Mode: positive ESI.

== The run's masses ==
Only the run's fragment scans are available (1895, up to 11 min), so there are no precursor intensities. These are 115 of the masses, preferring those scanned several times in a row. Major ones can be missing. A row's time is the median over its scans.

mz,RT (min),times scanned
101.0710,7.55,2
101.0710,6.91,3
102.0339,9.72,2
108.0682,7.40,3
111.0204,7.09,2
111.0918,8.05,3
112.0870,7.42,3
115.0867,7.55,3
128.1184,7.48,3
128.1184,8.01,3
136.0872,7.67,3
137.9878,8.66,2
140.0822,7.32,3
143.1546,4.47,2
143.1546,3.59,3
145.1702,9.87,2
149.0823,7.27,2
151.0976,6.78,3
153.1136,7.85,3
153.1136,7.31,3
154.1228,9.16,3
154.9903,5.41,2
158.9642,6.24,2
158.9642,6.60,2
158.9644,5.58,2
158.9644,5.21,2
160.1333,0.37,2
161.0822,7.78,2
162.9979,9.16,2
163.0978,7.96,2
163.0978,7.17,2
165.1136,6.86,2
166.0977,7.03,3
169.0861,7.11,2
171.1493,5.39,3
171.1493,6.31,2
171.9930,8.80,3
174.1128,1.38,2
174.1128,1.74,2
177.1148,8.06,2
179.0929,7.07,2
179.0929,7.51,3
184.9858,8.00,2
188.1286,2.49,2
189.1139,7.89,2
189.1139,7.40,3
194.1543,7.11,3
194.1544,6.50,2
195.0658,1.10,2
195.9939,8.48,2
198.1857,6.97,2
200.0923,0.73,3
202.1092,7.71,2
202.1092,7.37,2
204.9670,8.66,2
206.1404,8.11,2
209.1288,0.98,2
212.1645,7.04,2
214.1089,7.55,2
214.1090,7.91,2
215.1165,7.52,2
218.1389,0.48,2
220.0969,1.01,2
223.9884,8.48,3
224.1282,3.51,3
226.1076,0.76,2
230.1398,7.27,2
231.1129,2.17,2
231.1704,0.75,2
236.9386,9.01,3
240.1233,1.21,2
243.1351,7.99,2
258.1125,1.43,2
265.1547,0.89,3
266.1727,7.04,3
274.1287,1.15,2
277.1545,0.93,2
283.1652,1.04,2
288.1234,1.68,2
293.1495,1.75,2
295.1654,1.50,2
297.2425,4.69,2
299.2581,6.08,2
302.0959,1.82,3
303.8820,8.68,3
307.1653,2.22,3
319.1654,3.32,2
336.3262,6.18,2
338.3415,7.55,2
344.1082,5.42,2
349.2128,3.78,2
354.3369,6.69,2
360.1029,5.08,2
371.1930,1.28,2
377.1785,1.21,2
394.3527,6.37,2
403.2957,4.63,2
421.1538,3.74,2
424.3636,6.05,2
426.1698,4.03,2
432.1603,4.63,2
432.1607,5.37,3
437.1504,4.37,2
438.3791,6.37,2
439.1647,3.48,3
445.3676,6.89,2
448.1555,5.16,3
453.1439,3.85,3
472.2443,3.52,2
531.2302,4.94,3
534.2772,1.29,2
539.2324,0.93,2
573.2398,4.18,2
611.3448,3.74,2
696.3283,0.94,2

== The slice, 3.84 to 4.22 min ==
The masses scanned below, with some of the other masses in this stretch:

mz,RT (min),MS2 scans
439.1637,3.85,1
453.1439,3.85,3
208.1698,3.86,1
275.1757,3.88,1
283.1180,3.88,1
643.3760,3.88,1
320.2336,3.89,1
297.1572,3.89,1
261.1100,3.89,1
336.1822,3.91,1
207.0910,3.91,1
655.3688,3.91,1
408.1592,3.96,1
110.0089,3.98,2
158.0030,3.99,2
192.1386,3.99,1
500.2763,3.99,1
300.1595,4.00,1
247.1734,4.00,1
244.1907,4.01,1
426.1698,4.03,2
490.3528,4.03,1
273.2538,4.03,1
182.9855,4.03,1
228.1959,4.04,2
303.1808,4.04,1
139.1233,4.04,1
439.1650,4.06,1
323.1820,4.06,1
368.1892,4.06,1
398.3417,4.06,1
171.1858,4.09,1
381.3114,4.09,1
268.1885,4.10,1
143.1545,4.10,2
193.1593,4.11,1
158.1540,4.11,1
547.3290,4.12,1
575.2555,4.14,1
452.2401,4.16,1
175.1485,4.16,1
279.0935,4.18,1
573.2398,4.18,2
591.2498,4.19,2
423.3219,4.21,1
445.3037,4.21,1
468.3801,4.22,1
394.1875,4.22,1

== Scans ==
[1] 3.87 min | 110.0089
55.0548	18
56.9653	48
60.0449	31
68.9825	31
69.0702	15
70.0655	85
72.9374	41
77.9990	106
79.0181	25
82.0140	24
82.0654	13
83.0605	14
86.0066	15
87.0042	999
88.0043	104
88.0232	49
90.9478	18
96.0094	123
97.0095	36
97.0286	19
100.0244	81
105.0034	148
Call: Likely magnesium adduct ion: MgC3H4NO2+.

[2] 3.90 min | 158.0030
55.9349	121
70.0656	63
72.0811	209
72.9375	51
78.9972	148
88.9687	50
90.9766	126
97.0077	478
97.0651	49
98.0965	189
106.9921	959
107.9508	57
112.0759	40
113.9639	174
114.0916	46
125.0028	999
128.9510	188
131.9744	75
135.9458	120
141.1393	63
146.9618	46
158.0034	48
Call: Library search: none. No formula scored well.

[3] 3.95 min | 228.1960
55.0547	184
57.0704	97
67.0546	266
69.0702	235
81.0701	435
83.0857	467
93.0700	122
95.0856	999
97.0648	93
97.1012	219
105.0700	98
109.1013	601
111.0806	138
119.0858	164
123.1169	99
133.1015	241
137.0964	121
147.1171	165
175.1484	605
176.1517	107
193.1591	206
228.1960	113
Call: The ion is C13H26NO2+. Class: Fatty Acyls.

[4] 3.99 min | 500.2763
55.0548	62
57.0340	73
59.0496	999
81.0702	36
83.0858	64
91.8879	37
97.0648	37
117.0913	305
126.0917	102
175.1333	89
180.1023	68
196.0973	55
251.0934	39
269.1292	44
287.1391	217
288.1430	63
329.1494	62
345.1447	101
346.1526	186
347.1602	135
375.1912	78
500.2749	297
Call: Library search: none. No formula scored well. Fragments with one fitting formula: 126.0917 C7H12NO+, 117.0913 C6H13O2+, 83.0858 C6H11+, 59.0496 C3H7O+, 57.0340 C3H5O+.

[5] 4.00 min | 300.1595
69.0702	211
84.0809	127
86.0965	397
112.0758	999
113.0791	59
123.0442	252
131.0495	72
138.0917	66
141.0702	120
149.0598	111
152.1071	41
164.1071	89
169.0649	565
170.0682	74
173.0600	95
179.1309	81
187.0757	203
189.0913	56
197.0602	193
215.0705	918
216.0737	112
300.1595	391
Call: Tentatively O=C(C=CC=CC=Cc1ccc(O)c(O)c1)N1CCCCC1 (C18H21NO3, [M+H]+).
Chance of each structure for C18H21NO3 [M+H]+: O=C(C=CC=CC=Cc1ccc(O)c(O)c1)N1CCCCC1, p=0.56; something else, p=0.44

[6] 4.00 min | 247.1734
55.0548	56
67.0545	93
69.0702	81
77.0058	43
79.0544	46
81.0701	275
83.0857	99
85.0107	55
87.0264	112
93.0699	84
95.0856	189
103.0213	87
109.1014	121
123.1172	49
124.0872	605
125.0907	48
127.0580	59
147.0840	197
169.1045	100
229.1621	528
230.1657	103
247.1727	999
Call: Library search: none. No formula scored well. Mass differences fit H2O to 229.1621. Fragments with one fitting formula: 83.0857 C6H11+, 69.0702 C5H9+, 55.0548 C4H7+.

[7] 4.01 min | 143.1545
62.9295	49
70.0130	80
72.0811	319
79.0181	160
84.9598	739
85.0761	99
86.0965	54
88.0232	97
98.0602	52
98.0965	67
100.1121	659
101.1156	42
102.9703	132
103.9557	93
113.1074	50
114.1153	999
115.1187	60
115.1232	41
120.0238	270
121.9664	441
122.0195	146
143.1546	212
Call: Assigned ions: 100.1121 C6H14N+, 85.0761 C4H9N2+, 72.0811 C4H10N+. Ion C8H19N2+, likely [M+H]+ of C8H18N2; structure open.

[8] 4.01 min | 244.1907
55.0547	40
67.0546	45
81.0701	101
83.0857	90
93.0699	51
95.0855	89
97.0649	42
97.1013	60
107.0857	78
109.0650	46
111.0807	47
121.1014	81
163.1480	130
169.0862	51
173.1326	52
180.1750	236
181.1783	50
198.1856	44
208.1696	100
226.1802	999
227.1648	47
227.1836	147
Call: Assigned product ions: 226.1802 C13H24NO2+, 180.1750 C12H22N+. Ion C13H26NO3+, likely [M+H]+ of C13H25NO3; structure open. Class: Fatty Acyls.
Chance of each structure for C13H25NO3 [M+H]+: 13-amino-13-oxotridecanoic acid, NC(=O)CCCCCCCCCCCC(=O)O (in silico), p=0.21; something else, p=0.79

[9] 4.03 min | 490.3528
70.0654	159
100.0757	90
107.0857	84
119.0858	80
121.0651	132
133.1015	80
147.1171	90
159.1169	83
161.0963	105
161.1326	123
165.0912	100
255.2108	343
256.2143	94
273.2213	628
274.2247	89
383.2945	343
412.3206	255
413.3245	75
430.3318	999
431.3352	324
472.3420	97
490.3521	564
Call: The ion is C29H48NO5+. Class: Steroids and steroid derivatives.

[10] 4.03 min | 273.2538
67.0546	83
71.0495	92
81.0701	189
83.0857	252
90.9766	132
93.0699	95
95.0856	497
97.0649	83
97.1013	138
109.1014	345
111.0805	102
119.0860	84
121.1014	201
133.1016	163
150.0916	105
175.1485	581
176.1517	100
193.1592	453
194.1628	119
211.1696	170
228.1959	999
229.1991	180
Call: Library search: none. Ranked ion formulas (unconfirmed): C15H33N2O2+, score 0.21. Mass differences fit C2H7N to 228.1959. Fragments with one fitting formula: 109.1014 C8H13+, 97.1013 C7H13+, 95.0856 C7H11+, 83.0857 C6H11+, 81.0701 C6H9+.

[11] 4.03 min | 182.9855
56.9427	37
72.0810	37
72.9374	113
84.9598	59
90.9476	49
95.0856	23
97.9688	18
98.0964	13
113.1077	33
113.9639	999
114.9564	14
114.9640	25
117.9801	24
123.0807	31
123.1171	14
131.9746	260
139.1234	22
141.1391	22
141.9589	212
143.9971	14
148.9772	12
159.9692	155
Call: Reads as inorganic or metal-containing ion.

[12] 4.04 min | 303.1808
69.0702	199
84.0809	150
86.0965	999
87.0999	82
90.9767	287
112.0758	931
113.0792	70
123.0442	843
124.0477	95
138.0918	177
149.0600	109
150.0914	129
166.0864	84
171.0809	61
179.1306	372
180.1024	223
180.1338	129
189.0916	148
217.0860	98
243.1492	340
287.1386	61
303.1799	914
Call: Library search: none. No formula scored well. Fragments with one fitting formula: 138.0918 C8H12NO+, 112.0758 C6H10NO+, 86.0965 C5H12N+, 84.0809 C5H10N+, 69.0702 C5H9+.

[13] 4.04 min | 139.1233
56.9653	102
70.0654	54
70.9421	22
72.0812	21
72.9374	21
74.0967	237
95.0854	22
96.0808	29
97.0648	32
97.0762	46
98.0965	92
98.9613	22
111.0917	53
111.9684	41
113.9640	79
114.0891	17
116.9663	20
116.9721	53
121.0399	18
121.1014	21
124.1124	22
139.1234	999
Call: Tentative composition C8H15N2+. This spectrum alone may not be enough to confirm it.

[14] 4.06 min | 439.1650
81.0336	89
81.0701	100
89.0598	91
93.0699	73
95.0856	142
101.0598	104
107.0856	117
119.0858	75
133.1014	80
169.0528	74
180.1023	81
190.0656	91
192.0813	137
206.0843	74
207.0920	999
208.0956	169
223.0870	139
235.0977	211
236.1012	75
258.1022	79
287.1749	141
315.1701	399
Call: Ion C22H24ClN6O2+, likely [M+H]+ of C22H23ClN6O2; structure open.
Chance of each structure for C22H23ClN6O2 [M+H]+: CC(O)CCc1nc(Cl)c(CO)n1Cc1ccc(-c2ccccc2-c2nn[nH]n2)cc1, p=0.19; CCCC(O)c1nc(Cl)c(CO)n1Cc1ccc(-c2ccccc2-c2nn[nH]n2)cc1, p=0.08; CCCCc1nc(Cl)c(C(O)O)n1Cc1ccc(-c2ccccc2-c2nn[nH]n2)cc1, p=0.07; something else, p=0.66

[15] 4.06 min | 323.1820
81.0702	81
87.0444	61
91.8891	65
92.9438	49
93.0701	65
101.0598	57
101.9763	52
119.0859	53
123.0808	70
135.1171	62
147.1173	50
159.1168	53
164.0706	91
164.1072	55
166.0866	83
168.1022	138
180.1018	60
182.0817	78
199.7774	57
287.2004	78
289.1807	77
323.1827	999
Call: Tentative composition C16H28NaO5+. This ion alone may not settle the call.

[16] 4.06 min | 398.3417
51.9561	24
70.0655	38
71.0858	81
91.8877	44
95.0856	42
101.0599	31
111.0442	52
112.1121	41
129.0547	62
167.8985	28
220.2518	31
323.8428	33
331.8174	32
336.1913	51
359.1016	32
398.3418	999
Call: Tentative composition C27H44NO+. A better scan would help confirm this.

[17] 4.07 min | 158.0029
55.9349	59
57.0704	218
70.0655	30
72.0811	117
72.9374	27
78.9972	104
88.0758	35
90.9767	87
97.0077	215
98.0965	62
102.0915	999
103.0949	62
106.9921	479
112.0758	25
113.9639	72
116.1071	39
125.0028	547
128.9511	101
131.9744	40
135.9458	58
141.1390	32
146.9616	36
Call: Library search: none. No formula scored well.

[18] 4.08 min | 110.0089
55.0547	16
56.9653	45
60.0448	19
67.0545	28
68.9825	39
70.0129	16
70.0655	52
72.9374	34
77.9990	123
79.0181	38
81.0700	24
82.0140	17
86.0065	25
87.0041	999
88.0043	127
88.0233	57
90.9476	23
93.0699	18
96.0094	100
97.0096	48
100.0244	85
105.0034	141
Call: Likely magnesium adduct ion: MgC3H4NO2+.

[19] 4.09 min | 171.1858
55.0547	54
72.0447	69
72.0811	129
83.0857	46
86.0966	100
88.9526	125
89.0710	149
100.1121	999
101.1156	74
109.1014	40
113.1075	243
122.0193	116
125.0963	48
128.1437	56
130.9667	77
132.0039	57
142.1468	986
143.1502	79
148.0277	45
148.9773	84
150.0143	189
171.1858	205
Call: Ion C10H23N2+, likely [M+H]+ of C10H22N2; structure open.
Chance of each structure for C10H22N2 [M+H]+: N,N,N',N'-tetraethylethene-1,2-diamine, CCN(C=CN(CC)CC)CC, p=0.15; something else, p=0.85

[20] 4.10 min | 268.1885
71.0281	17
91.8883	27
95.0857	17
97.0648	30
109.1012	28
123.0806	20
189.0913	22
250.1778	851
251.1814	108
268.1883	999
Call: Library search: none. Ranked ion formulas (unconfirmed): C13H27NNaO3+, score 0.23. Mass differences fit H2O to 250.1778.

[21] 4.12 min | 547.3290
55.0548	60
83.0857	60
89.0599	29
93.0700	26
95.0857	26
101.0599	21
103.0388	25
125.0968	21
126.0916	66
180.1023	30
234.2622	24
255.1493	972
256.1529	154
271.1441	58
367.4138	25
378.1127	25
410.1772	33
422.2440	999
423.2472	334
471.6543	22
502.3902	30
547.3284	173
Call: Ion C32H43N4O4+, likely [M+H]+ of C32H42N4O4; structure open. Class: Tetrapyrroles and derivatives.

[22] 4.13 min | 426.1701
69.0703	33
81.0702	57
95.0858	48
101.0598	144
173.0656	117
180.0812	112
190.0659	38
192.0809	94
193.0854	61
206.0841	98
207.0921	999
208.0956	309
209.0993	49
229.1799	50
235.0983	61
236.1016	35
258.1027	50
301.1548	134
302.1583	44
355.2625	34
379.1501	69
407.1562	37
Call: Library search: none. No formula scored well. Fragments with one fitting formula: 101.0598 C5H9O2+, 81.0702 C6H9+.

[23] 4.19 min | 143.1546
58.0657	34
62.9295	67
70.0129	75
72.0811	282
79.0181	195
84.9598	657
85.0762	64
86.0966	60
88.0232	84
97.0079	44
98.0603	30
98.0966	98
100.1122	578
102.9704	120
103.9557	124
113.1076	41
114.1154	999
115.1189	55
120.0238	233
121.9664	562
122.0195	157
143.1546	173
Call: Ion C8H19N2+, likely [M+H]+ of C8H18N2; structure open. Much of the strong signal is not assigned to this ion.

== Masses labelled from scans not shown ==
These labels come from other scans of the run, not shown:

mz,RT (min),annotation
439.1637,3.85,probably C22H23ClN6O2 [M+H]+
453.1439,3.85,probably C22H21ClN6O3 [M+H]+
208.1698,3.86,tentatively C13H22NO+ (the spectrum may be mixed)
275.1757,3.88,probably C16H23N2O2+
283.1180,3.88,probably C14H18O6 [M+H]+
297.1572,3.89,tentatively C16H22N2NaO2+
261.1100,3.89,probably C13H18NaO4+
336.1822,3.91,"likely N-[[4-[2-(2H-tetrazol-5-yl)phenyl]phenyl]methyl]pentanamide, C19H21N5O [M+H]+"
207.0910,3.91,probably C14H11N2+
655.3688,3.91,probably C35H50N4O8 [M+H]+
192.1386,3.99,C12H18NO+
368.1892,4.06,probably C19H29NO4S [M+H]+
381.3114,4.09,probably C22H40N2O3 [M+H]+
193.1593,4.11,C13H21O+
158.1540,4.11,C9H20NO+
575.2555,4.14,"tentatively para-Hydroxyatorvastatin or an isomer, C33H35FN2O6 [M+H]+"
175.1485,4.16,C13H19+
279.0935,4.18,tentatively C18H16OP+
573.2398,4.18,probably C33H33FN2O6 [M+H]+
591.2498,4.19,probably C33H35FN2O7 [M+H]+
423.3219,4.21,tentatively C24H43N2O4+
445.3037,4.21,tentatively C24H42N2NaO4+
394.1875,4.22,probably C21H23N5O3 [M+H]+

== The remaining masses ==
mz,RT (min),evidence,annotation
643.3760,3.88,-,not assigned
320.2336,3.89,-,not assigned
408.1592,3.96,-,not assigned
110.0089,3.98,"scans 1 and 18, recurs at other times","probably a magnesium adduct ion (perhaps background, or a peak's tail)"
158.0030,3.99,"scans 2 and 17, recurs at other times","not assigned (perhaps background, or a peak's tail)"
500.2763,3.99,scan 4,not assigned
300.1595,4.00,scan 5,"tentatively O=C(C=CC=CC=Cc1ccc(O)c(O)c1)N1CCCCC1, C18H21NO3 [M+H]+"
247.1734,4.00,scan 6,not assigned
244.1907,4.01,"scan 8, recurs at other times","probably C13H25NO3 [M+H]+ (perhaps background, or a peak's tail)"
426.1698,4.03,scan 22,not assigned
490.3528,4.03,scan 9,C29H48NO5+
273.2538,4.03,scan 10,not assigned
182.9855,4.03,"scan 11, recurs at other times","probably an inorganic or metal-containing ion (perhaps background, or a peak's tail)"
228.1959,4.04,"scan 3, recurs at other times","C13H26NO2+ (perhaps background, or a peak's tail)"
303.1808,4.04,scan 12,not assigned
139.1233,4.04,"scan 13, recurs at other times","tentatively C8H15N2+ (perhaps background, or a peak's tail)"
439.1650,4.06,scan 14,probably C22H23ClN6O2 [M+H]+
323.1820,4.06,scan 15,tentatively C16H28NaO5+
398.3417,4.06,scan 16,tentatively C27H44NO+
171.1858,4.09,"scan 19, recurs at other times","probably C10H22N2 [M+H]+ (perhaps background, or a peak's tail)"
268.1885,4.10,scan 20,not assigned
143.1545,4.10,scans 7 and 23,probably C8H18N2 [M+H]+
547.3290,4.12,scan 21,probably C32H42N4O4 [M+H]+
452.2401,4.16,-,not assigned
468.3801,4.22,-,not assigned